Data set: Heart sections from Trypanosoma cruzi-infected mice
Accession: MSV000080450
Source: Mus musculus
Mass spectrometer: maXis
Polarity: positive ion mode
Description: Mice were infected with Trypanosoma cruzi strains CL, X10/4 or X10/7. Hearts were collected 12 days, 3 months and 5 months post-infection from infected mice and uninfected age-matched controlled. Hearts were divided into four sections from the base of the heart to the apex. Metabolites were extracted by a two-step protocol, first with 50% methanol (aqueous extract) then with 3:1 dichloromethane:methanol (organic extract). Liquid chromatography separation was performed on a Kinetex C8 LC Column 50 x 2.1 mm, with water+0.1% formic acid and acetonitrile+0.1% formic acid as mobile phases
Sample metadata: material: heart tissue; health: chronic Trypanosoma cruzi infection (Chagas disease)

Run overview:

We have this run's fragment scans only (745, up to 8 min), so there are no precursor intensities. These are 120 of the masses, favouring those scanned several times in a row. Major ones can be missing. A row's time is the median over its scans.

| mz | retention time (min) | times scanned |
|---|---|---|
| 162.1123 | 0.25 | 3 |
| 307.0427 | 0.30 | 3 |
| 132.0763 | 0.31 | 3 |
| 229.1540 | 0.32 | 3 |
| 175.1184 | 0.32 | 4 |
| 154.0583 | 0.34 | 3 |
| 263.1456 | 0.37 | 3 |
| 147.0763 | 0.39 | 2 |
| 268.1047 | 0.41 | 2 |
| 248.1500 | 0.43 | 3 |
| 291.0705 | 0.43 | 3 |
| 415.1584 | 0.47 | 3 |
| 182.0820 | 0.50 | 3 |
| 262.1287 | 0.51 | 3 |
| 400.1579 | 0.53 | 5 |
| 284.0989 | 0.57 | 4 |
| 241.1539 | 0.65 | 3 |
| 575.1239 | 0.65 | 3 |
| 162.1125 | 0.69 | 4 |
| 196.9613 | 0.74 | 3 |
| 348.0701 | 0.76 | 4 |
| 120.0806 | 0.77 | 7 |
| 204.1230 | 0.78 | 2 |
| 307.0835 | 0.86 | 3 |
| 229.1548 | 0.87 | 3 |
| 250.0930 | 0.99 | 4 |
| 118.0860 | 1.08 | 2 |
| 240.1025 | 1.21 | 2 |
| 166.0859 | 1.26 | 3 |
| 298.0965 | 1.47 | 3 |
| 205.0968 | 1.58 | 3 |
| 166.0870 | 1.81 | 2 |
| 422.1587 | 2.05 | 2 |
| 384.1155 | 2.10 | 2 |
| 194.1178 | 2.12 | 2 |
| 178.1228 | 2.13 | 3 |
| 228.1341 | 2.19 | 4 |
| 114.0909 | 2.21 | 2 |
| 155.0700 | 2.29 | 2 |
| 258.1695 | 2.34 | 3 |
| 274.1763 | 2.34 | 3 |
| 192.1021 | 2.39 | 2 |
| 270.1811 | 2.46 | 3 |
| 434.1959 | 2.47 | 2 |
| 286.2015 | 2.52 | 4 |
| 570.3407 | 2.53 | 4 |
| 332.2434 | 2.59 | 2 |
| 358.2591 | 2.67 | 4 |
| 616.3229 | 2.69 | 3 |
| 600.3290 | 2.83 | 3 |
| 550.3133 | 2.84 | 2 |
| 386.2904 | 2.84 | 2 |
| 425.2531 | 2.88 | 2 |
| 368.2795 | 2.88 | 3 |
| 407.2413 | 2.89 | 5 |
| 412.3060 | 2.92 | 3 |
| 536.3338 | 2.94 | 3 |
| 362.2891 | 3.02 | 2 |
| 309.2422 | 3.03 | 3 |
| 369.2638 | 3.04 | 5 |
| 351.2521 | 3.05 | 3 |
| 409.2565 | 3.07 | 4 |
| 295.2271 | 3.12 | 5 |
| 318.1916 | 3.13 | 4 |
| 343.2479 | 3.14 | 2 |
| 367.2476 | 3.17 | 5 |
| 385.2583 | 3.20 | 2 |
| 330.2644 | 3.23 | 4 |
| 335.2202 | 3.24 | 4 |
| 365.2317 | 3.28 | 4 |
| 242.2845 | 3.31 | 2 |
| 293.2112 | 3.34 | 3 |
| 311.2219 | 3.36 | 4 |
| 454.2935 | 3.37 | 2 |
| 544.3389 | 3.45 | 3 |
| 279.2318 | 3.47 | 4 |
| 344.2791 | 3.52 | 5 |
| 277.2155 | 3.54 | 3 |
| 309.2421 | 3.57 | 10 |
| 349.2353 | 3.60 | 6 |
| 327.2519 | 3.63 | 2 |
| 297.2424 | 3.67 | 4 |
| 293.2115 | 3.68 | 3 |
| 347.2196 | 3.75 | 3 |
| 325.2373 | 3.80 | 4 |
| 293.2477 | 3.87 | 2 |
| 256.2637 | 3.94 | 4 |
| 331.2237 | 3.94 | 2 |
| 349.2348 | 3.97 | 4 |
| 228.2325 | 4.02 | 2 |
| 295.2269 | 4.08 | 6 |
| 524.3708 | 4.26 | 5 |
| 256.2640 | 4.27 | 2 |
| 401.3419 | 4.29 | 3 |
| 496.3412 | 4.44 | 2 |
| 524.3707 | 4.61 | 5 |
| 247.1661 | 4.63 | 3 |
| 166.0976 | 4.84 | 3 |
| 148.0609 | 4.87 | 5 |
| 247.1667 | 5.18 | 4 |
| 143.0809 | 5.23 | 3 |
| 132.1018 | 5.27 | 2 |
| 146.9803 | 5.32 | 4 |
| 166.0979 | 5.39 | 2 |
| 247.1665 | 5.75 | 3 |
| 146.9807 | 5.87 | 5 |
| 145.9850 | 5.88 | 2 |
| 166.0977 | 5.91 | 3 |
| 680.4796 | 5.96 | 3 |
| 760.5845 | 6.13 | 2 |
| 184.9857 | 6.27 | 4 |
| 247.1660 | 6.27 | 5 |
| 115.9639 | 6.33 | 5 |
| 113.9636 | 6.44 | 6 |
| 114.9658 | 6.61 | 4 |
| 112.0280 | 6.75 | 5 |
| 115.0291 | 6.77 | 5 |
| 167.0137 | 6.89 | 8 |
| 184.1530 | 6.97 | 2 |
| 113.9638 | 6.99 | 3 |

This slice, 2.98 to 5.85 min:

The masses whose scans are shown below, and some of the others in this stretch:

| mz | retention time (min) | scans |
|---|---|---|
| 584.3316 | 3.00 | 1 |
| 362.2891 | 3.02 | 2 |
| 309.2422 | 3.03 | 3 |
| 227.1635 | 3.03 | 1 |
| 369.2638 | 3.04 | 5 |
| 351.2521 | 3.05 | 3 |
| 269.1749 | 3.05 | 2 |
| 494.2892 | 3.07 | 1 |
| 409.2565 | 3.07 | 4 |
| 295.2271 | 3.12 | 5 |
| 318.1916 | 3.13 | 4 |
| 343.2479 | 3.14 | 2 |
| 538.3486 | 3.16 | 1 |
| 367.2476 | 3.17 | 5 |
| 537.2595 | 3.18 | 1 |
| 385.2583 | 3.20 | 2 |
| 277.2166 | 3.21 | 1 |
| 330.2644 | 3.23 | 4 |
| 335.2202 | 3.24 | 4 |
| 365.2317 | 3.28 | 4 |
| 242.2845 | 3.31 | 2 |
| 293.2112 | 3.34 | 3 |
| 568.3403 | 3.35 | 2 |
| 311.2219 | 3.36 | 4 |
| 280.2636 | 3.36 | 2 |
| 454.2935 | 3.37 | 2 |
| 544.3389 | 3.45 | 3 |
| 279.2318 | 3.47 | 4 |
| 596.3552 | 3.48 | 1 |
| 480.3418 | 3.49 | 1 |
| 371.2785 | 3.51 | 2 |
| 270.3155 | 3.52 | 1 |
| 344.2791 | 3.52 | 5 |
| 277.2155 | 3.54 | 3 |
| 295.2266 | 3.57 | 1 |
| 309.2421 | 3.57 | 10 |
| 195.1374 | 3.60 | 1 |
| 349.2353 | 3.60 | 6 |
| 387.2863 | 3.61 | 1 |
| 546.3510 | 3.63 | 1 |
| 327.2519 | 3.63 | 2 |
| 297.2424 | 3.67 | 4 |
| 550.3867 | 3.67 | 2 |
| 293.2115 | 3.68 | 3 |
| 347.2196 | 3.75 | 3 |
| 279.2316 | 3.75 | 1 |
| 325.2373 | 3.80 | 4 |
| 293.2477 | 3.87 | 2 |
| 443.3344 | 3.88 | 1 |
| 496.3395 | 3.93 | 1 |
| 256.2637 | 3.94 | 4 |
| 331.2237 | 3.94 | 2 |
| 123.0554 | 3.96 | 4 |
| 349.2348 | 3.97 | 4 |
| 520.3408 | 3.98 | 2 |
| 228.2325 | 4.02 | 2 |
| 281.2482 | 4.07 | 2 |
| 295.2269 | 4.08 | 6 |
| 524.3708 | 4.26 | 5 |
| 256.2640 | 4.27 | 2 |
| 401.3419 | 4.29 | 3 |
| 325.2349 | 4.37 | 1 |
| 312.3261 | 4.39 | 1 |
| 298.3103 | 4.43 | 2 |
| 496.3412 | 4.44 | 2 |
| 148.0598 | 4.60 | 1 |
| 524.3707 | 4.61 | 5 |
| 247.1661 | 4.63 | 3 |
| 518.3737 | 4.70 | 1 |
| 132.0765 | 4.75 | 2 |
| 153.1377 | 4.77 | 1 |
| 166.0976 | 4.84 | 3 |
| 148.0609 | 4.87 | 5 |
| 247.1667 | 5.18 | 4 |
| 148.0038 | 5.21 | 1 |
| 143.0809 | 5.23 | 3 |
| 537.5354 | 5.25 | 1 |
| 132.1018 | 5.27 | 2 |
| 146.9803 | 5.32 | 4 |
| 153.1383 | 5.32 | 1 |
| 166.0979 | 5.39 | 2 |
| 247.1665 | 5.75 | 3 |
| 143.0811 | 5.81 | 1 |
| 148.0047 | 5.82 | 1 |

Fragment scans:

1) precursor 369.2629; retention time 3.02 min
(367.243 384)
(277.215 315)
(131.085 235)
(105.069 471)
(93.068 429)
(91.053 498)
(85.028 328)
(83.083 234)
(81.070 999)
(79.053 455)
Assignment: The ion is C21H37O5+. Estimated probability 1.00.
Assigned peaks:
  277.215 C18H29O2+ (loss of C3H8O3)
  131.085 C10H11+
  105.069 C8H9+
  91.053 C7H7+
  85.028 C4H5O2+
  81.070 C6H9+
  79.053 C6H7+

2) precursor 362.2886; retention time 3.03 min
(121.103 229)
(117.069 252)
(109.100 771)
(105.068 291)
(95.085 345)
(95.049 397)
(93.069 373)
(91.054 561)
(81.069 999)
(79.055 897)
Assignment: The ion is C19H40NO5+. Estimated probability 0.98.
Assigned peaks:
  117.069 C9H9+
  109.100 C8H13+
  95.085 C7H11+
  95.049 C6H7O+
  93.069 C7H9+
  91.054 C7H7+
  81.069 C6H9+
  79.055 C6H7+

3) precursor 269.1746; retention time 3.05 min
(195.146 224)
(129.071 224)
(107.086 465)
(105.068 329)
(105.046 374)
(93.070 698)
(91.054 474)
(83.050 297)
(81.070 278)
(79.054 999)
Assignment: The ion is C15H25O4+. Estimated probability 0.97.
Assigned peaks:
  129.071 C10H9+
  107.086 C8H11+
  93.070 C7H9+
  91.054 C7H7+
  83.050 C5H7O+
  81.070 C6H9+
  79.054 C6H7+

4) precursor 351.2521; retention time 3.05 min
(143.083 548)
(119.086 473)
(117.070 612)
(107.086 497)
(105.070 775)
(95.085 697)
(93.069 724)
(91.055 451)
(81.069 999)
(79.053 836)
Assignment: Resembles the [M+H-H2O]+ spectrum of 13,14-dihydro-15-keto Prostaglandin D1 (CCCCCC(=O)CCC1C(=O)CC(O)C1CCCCCCC(=O)O, m/z 337.2373); the precursor differs by +CH2. Ion formula C21H35O4+. The scaffold is a hypothesis.
Assigned peaks:
  119.086 C9H11+
  117.070 C9H9+
  107.086 C8H11+
  105.070 C8H9+
  95.085 C7H11+
  93.069 C7H9+
  91.055 C7H7+
  81.069 C6H9+
  79.053 C6H7+

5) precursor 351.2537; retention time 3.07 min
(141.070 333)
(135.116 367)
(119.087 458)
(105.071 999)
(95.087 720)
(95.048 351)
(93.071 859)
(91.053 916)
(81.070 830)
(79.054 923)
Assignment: The ion is C21H35O4+. Estimated probability 0.98.
Assigned peaks:
  141.070 C11H9+
  135.116 C10H15+
  119.087 C9H11+
  105.071 C8H9+
  95.048 C6H7O+
  91.053 C7H7+
  81.070 C6H9+
  79.054 C6H7+

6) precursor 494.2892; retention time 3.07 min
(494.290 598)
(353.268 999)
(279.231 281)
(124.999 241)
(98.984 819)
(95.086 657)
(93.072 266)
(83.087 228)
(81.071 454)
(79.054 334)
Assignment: The ion is C23H45NO8P+. Estimated probability 0.99.
Assigned peaks:
  494.290 C23H45NO8P+ (precursor)
  353.268 C21H37O4+
  279.231 C18H31O2+
  124.999 C2H6O4P+
  98.984 H4O4P+
  95.086 C7H11+
  83.087 C6H11+
  81.071 C6H9+
  79.054 C6H7+

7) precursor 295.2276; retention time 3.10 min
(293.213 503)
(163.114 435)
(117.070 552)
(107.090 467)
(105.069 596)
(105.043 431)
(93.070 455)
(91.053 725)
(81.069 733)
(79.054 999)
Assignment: The ion is C18H31O3+. Estimated probability 1.00.
Assigned peaks:
  117.070 C9H9+
  105.069 C8H9+
  93.070 C7H9+
  91.053 C7H7+
  81.069 C6H9+
  79.054 C6H7+

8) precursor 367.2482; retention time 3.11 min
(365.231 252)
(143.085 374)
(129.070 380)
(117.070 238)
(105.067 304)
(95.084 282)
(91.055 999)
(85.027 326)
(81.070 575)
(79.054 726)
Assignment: The ion is C21H35O5+. Estimated probability 0.99.
Assigned peaks:
  143.085 C11H11+
  129.070 C10H9+
  117.070 C9H9+
  91.055 C7H7+
  85.027 C4H5O2+
  81.070 C6H9+
  79.054 C6H7+

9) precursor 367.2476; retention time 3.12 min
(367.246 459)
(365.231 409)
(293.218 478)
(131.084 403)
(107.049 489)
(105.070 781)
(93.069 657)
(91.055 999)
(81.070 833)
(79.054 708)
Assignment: The ion is C21H35O5+. Estimated probability 0.99.
Assigned peaks:
  367.246 C21H35O5+ (precursor)
  131.084 C10H11+
  107.049 C7H7O+
  105.070 C8H9+
  93.069 C7H9+
  91.055 C7H7+
  81.070 C6H9+
  79.054 C6H7+

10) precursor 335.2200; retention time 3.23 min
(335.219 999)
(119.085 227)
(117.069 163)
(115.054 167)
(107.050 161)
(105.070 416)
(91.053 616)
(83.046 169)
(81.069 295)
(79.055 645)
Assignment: The ion is C20H31O4+. Estimated probability 1.00.
Chance of each structure for C20H32O5 [M+H-H2O]+:
  15-keto Prostaglandin E1, CCCCCC(=O)C=CC1C(O)CC(=O)C1CCCCCCC(=O)O: 0.18
  something else: 0.82
Assigned peaks:
  335.219 C20H31O4+ (precursor)
  119.085 C9H11+
  117.069 C9H9+
  115.054 C9H7+
  107.050 C7H7O+
  105.070 C8H9+
  81.069 C6H9+
  79.055 C6H7+

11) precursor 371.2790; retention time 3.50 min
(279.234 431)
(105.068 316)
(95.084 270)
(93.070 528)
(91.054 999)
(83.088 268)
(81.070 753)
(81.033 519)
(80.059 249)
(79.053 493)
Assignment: Likely formula C21H38O5 ([M+H]+, ion C21H39O5+). Estimated probability 0.82.
Assigned peaks:
  279.234 C18H31O2+ (loss of C3H8O3)
  95.084 C7H11+
  93.070 C7H9+
  91.054 C7H7+
  81.070 C6H9+
  81.033 C5H5O+
  79.053 C6H7+

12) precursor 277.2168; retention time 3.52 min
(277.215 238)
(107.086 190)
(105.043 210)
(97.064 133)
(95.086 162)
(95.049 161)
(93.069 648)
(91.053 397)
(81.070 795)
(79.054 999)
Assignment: The ion is C18H29O2+. Estimated probability 1.00.
Assigned peaks:
  277.215 C18H29O2+ (precursor)
  107.086 C8H11+
  97.064 C6H9O+
  95.086 C7H11+
  95.049 C6H7O+
  93.069 C7H9+
  91.053 C7H7+
  81.070 C6H9+
  79.054 C6H7+

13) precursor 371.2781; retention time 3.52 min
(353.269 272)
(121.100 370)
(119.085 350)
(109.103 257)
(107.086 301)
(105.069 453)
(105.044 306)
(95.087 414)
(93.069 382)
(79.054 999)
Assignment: Best ion formula, uncertain: C21H39O5+. Estimated probability 0.80.
Assigned peaks:
  353.269 C21H37O4+ (loss of H2O)
  121.100 C9H13+
  119.085 C9H11+
  107.086 C8H11+
  105.069 C8H9+
  95.087 C7H11+
  93.069 C7H9+
  79.054 C6H7+

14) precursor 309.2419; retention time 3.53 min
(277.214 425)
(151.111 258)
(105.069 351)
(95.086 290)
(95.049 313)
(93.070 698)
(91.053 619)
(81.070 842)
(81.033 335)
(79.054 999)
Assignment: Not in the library, but it fragments like FA 18:3;O offset by +14.0157 = +CH2. So [M+H]+ of C19H32O3. Reads as one more CH2 (methylated form or homolog). The formula is firmer than the structure.
Assigned peaks:
  151.111 C10H15O+
  105.069 C8H9+
  95.086 C7H11+
  95.049 C6H7O+
  93.070 C7H9+
  91.053 C7H7+
  81.070 C6H9+
  81.033 C5H5O+
  79.054 C6H7+

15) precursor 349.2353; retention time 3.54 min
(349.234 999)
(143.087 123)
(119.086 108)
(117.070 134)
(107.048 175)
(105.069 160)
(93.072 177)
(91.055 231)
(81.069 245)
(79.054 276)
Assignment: The ion is C19H34NaO4+. This ion alone may not settle the call. Estimated probability 0.95.
Assigned peaks:
  349.234 C19H34NaO4+ (precursor)
  143.087 C11H11+
  119.086 C9H11+
  117.070 C9H9+
  107.048 C5H8NaO+
  105.069 C8H9+
  91.055 C7H7+
  81.069 C6H9+
  79.054 C6H7+

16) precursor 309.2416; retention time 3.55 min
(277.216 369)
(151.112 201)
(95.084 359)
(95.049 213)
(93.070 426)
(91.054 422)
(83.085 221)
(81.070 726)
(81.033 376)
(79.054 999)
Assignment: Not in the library, but it fragments like FA 18:3;O offset by +14.0157 = +CH2. Ion C19H33O3+, neutral C19H32O3. The link is tentative.
Assigned peaks:
  277.216 C18H29O2+ (loss of CH4O)
  151.112 C10H15O+
  95.084 C7H11+
  95.049 C6H7O+
  93.070 C7H9+
  91.054 C7H7+
  83.085 C6H11+
  81.070 C6H9+
  81.033 C5H5O+
  79.054 C6H7+

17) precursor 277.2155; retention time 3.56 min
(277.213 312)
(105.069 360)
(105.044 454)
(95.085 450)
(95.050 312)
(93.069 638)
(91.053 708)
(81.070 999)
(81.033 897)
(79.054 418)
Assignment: The ion is C18H29O2+. Estimated probability 1.00.
Assigned peaks:
  105.069 C8H9+
  95.085 C7H11+
  95.050 C6H7O+
  93.069 C7H9+
  81.070 C6H9+
  81.033 C5H5O+
  79.054 C6H7+

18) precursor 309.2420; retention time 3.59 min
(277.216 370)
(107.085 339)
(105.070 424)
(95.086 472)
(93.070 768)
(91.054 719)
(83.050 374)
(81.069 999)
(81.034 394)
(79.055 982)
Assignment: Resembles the [M+H]+ spectrum of FA 18:3;O (m/z 295.2268); the precursor differs by +CH2. Ion C19H33O3+, neutral C19H32O3. The formula is firmer than the structure.
Assigned peaks:
  277.216 C18H29O2+ (loss of CH4O)
  107.085 C8H11+
  105.070 C8H9+
  95.086 C7H11+
  93.070 C7H9+
  91.054 C7H7+
  83.050 C5H7O+
  81.069 C6H9+
  81.034 C5H5O+
  79.055 C6H7+

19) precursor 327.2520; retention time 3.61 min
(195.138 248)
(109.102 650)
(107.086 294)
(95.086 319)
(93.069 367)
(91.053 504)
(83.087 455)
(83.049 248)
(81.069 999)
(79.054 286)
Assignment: The ion is C19H35O4+. Estimated probability 1.00.
Assigned peaks:
  195.138 C12H19O2+
  109.102 C8H13+
  107.086 C8H11+
  95.086 C7H11+
  93.069 C7H9+
  83.087 C6H11+
  83.049 C5H7O+
  81.069 C6H9+
  79.054 C6H7+

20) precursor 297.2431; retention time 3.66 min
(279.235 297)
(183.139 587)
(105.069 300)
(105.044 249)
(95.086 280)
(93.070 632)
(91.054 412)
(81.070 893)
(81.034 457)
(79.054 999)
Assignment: The ion is C18H33O3+. Estimated probability 1.00.
Assigned peaks:
  183.139 C11H19O2+
  105.069 C8H9+
  95.086 C7H11+
  93.070 C7H9+
  91.054 C7H7+
  81.070 C6H9+
  81.034 C5H5O+
  79.054 C6H7+

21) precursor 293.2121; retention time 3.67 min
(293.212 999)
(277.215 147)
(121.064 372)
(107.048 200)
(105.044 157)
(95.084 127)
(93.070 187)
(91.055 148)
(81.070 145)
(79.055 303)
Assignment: The ion is C18H29O3+. Estimated probability 1.00.
Assigned peaks:
  293.212 C18H29O3+ (precursor)
  121.064 C8H9O+
  107.048 C7H7O+
  93.070 C7H9+
  91.055 C7H7+
  81.070 C6H9+
  79.055 C6H7+

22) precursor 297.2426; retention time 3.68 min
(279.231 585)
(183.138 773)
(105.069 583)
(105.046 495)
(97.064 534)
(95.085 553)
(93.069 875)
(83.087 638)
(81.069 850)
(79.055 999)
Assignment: The ion is C18H33O3+. Estimated probability 1.00.
Assigned peaks:
  279.231 C18H31O2+ (loss of H2O)
  183.138 C11H19O2+
  105.069 C8H9+
  97.064 C6H9O+
  95.085 C7H11+
  93.069 C7H9+
  81.069 C6H9+
  79.055 C6H7+

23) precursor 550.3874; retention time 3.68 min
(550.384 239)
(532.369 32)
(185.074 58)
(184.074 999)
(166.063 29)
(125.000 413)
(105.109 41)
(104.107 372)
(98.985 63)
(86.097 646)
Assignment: [M+H]+ of LPC 20:1, C28H56NO7P (rule-based lipid annotation).
Assigned peaks:
  550.384 C28H57NO7P+ (precursor)
  125.000 C2H6O4P+
  104.107 C5H14NO+
  98.985 H4O4P+
  86.097 C5H12N+

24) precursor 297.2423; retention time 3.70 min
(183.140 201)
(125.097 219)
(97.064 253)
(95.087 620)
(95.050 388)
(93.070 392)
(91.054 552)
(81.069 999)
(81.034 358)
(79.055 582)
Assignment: The ion is C18H33O3+. Estimated probability 1.00.
Assigned peaks:
  125.097 C8H13O+
  97.064 C6H9O+
  95.087 C7H11+
  95.050 C6H7O+
  93.070 C7H9+
  91.054 C7H7+
  81.069 C6H9+
  81.034 C5H5O+
  79.055 C6H7+

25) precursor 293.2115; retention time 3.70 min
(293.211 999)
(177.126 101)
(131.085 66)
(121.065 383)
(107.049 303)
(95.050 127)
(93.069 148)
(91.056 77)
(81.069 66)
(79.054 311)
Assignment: The ion is C18H29O3+. Estimated probability 1.00.
Chance of each structure for C18H28O3 [M+H]+:
  FA 18:4+1O, CCC=CCC1C(=O)C=CC1CCCCCCCC(=O)O: 0.15
  something else: 0.85
Assigned peaks:
  293.211 C18H29O3+ (precursor)
  177.126 C12H17O+
  131.085 C10H11+
  121.065 C8H9O+
  107.049 C7H7O+
  95.050 C6H7O+
  93.069 C7H9+
  81.069 C6H9+
  79.054 C6H7+

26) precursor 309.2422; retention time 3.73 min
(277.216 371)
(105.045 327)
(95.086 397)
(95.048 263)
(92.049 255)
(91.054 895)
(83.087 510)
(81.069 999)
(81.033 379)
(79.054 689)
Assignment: The ion is C19H33O3+. Estimated probability 1.00.
Assigned peaks:
  277.216 C18H29O2+ (loss of CH4O)
  95.086 C7H11+
  91.054 C7H7+
  83.087 C6H11+
  81.069 C6H9+
  81.033 C5H5O+
  79.054 C6H7+

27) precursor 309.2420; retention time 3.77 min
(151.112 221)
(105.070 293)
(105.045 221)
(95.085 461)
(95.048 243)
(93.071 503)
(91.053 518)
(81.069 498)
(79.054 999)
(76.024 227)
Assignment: The ion is C19H33O3+. Estimated probability 1.00.
Assigned peaks:
  151.112 C10H15O+
  105.070 C8H9+
  95.085 C7H11+
  95.048 C6H7O+
  93.071 C7H9+
  91.053 C7H7+
  81.069 C6H9+
  79.054 C6H7+

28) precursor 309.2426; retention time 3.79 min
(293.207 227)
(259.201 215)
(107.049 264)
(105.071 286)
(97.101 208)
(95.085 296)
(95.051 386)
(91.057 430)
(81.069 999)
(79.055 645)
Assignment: The ion is C19H33O3+. Estimated probability 1.00. Likely class: Fatty Acyls.
Assigned peaks:
  107.049 C7H7O+
  105.071 C8H9+
  97.101 C7H13+
  95.085 C7H11+
  81.069 C6H9+
  79.055 C6H7+

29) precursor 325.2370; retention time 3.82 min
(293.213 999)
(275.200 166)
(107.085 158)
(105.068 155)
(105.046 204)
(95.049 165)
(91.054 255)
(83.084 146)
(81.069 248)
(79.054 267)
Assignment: Likely formula C19H32O4 ([M+H]+, ion C19H33O4+). Estimated probability 0.90.
Assigned peaks:
  293.213 C18H29O3+ (loss of CH4O)
  275.200 C18H27O2+
  107.085 C8H11+
  95.049 C6H7O+
  91.054 C7H7+
  81.069 C6H9+
  79.054 C6H7+

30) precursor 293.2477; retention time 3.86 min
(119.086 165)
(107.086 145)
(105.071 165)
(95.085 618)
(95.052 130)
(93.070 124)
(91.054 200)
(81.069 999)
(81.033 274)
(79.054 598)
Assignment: The ion is C19H33O2+. Estimated probability 0.99.
Assigned peaks:
  119.086 C9H11+
  107.086 C8H11+
  105.071 C8H9+
  95.085 C7H11+
  93.070 C7H9+
  91.054 C7H7+
  81.069 C6H9+
  81.033 C5H5O+
  79.054 C6H7+

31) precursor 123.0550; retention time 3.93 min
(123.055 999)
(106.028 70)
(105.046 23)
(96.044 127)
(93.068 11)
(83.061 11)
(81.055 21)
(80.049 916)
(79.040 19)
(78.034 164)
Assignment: The ion is C6H7N2O+. Estimated probability 1.00. Likely class: Pyridines and derivatives.
Assigned peaks:
  123.055 C6H7N2O+ (precursor)
  106.028 C6H4NO+ (loss of NH3)
  96.044 C5H6NO+ (loss of HCN)
  80.049 C5H6N+ (loss of HNCO)
  78.034 C5H4N+ (loss of CH3NO)

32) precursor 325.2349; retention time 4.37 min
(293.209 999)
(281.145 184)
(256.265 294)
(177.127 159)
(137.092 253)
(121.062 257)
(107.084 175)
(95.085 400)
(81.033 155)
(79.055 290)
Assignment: Best ion formula, uncertain: C19H33O4+. A better scan would help confirm this. Some main peaks are unassigned, so the spectrum may be mixed.

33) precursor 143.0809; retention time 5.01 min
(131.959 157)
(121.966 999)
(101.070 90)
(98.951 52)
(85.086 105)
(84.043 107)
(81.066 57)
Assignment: Best ion formula, uncertain: C6H11N2O2+. Some main peaks are unassigned, so the spectrum may be mixed.

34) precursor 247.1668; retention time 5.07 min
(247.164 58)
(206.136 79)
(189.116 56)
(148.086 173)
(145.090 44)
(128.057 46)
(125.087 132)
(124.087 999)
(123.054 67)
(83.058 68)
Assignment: The ion is C12H19N6+. A better scan would help confirm this. Estimated probability 0.95.
Assigned peaks:
  247.164 C12H19N6+ (precursor)
  148.086 C8H10N3+ (loss of C4H9N3)
  124.087 C6H10N3+

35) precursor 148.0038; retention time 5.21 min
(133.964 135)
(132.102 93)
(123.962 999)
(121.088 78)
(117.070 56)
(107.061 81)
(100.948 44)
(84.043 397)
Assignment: Likely inorganic or metal-containing ion. A better scan would help confirm this. Estimated probability 0.69.

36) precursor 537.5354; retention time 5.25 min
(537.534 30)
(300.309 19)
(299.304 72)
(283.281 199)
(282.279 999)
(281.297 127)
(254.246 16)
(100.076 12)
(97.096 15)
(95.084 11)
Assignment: [M+H]+ of C34H68N2O2; a weak lead is N-[2-(hexadecanoylamino)ethyl]hexadecanamide, CCCCCCCCCCCCCCCC(=O)NCCNC(=O)CCCCCCCCCCCCCCC or something close to it. Estimated probability 0.68.
Assigned peaks:
  537.534 C34H69N2O2+ (precursor)
  299.304 C18H39N2O+
  282.279 C18H36NO+
  281.297 C18H37N2+

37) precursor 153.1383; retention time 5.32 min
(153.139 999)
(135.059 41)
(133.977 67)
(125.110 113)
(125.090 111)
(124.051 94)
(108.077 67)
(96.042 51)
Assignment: Best ion formula, uncertain: C9H17N2+.

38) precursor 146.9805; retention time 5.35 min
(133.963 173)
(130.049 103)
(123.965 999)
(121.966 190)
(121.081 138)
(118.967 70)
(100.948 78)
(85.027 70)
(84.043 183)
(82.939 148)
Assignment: Likely inorganic or metal-containing ion. Estimated probability 0.80.

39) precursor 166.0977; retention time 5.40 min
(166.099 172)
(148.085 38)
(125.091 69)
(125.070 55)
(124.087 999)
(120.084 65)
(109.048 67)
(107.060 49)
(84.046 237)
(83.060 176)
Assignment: Likely formula C8H11N3O ([M+H]+, ion C8H12N3O+). A better scan would help confirm this. Estimated probability 0.85.
Assigned peaks:
  166.099 C8H12N3O+ (precursor)
  124.087 C6H10N3+ (loss of C2H2O)
  107.060 C6H7N2+ (loss of C2H5NO)
  83.060 C4H7N2+ (loss of C4H5NO)

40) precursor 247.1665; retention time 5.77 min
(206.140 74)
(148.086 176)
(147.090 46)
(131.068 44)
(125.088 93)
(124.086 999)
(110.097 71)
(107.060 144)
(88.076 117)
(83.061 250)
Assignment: The ion is C12H19N6+. Estimated probability 0.99.
Assigned peaks:
  206.140 C10H16N5+ (loss of C2H3N)
  148.086 C8H10N3+ (loss of C4H9N3)
  124.086 C6H10N3+
  110.097 C7H12N+
  107.060 C6H7N2+
  83.061 C4H7N2+

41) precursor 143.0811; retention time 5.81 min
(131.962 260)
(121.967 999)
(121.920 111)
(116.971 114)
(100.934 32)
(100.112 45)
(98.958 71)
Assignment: Likely inorganic or metal-containing ion. Estimated probability 0.80.

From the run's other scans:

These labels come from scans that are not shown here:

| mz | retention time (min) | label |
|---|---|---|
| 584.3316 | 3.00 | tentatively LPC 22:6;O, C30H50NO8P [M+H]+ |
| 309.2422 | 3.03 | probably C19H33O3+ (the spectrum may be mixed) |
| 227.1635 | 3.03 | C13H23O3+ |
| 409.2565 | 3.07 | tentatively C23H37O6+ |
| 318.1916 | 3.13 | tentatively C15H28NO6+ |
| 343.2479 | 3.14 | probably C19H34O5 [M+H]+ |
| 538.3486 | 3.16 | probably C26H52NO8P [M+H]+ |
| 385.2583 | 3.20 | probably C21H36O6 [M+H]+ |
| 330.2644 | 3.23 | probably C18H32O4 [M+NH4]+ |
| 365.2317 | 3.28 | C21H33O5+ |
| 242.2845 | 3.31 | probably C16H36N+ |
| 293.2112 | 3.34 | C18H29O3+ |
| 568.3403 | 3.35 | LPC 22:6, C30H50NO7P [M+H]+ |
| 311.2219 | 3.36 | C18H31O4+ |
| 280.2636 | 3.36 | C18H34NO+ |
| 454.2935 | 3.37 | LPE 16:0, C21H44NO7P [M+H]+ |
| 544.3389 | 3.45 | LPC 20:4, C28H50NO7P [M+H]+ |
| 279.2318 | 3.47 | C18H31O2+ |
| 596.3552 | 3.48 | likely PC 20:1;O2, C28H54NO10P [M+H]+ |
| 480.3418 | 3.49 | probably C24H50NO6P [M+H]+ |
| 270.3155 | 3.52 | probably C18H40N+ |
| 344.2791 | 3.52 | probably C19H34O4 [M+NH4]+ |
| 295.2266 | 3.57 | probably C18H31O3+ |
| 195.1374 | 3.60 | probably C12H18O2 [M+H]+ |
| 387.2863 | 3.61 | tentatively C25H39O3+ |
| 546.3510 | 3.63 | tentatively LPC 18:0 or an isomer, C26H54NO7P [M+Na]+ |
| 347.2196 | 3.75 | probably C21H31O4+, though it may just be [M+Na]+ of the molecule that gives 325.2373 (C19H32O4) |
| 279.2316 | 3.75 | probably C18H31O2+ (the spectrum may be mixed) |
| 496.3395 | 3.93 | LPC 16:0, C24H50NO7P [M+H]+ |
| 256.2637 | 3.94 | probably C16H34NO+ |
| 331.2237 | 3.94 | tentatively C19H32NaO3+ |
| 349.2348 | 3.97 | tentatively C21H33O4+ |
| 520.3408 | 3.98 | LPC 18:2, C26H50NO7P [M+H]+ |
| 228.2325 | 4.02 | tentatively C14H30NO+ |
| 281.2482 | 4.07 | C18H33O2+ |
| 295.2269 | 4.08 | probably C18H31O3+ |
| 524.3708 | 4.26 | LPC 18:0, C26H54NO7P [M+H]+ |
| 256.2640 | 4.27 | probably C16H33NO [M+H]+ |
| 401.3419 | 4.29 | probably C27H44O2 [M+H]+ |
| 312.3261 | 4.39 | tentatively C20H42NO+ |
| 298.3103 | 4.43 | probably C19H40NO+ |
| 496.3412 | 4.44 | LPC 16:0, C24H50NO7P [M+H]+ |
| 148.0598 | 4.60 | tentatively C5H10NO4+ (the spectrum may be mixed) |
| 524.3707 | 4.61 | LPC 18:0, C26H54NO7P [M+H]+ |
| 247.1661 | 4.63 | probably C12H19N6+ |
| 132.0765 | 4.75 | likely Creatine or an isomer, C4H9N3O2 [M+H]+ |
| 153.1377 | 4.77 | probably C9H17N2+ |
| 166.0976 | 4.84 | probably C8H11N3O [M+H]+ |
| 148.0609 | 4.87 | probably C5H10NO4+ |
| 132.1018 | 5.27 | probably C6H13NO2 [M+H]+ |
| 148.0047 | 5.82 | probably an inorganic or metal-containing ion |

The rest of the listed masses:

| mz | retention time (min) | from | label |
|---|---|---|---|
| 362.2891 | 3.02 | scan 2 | C19H40NO5+ |
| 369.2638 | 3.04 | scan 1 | C21H37O5+ |
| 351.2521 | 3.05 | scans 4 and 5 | C21H35O4+ |
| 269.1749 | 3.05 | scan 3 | C15H25O4+ |
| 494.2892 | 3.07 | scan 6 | C23H45NO8P+ |
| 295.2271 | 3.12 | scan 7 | C18H31O3+ |
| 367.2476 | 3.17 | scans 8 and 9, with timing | probably [M+H-H2O]+ of the molecule that gives 385.2583 (C21H36O6) |
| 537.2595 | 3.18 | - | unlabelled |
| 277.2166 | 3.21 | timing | probably [M+H-2H2O]+ of the molecule that gives 330.2644 (C18H32O4) |
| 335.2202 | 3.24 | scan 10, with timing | C20H31O4+, though it may just be [M+Na]+ of the molecule that gives 330.2644 (C18H32O4) |
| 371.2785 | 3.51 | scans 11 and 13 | probably C21H38O5 [M+H]+ |
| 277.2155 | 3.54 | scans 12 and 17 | C18H29O2+ |
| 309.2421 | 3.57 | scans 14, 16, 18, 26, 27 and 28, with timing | probably [M+H-H2O]+ of the molecule that gives 344.2791 (C19H34O4) |
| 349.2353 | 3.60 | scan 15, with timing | probably [M+Na]+ of the molecule that gives 344.2791 (C19H34O4) |
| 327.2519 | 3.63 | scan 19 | C19H35O4+ |
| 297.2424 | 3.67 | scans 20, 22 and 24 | C18H33O3+ |
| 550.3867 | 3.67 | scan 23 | LPC 20:1, C28H56NO7P [M+H]+ |
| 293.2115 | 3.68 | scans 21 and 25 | C18H29O3+ |
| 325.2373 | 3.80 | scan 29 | probably C19H32O4 [M+H]+ |
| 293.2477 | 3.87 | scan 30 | C19H33O2+ |
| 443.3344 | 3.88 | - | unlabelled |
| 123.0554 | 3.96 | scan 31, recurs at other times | C6H7N2O+ (perhaps background, or a peak's tail) |
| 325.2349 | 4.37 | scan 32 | tentatively C19H33O4+ (the spectrum may be mixed) |
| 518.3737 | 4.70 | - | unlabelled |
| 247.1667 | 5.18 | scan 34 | probably C12H19N6+ |
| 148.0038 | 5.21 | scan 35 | probably an inorganic or metal-containing ion |
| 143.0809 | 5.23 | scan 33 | tentatively C6H11N2O2+ (the spectrum may be mixed) |
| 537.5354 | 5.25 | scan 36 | tentatively N-[2-(hexadecanoylamino)ethyl]hexadecanamide or an isomer, C34H68N2O2 [M+H]+, usually a lab contaminant |
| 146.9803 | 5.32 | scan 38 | probably an inorganic or metal-containing ion |
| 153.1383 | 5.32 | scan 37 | tentatively C9H17N2+ |
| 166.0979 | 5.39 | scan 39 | probably C8H11N3O [M+H]+ |
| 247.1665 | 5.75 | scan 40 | C12H19N6+ |
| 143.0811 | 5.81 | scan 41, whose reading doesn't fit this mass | unlabelled |

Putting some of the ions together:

- At 3.20 min, 2 masses probably come from one molecule, C21H36O6: 385.2583 [M+H]+ and 367.2476 [M+H-H2O]+.
- At 3.23 min, 2 masses probably come from one molecule, C18H32O4: 330.2644 [M+NH4]+ and 277.2166 [M+H-2H2O]+.
- At 3.52 min, 3 masses probably come from one molecule, C19H34O4: 344.2791 [M+NH4]+, 349.2353 [M+Na]+ and 309.2421 [M+H-H2O]+.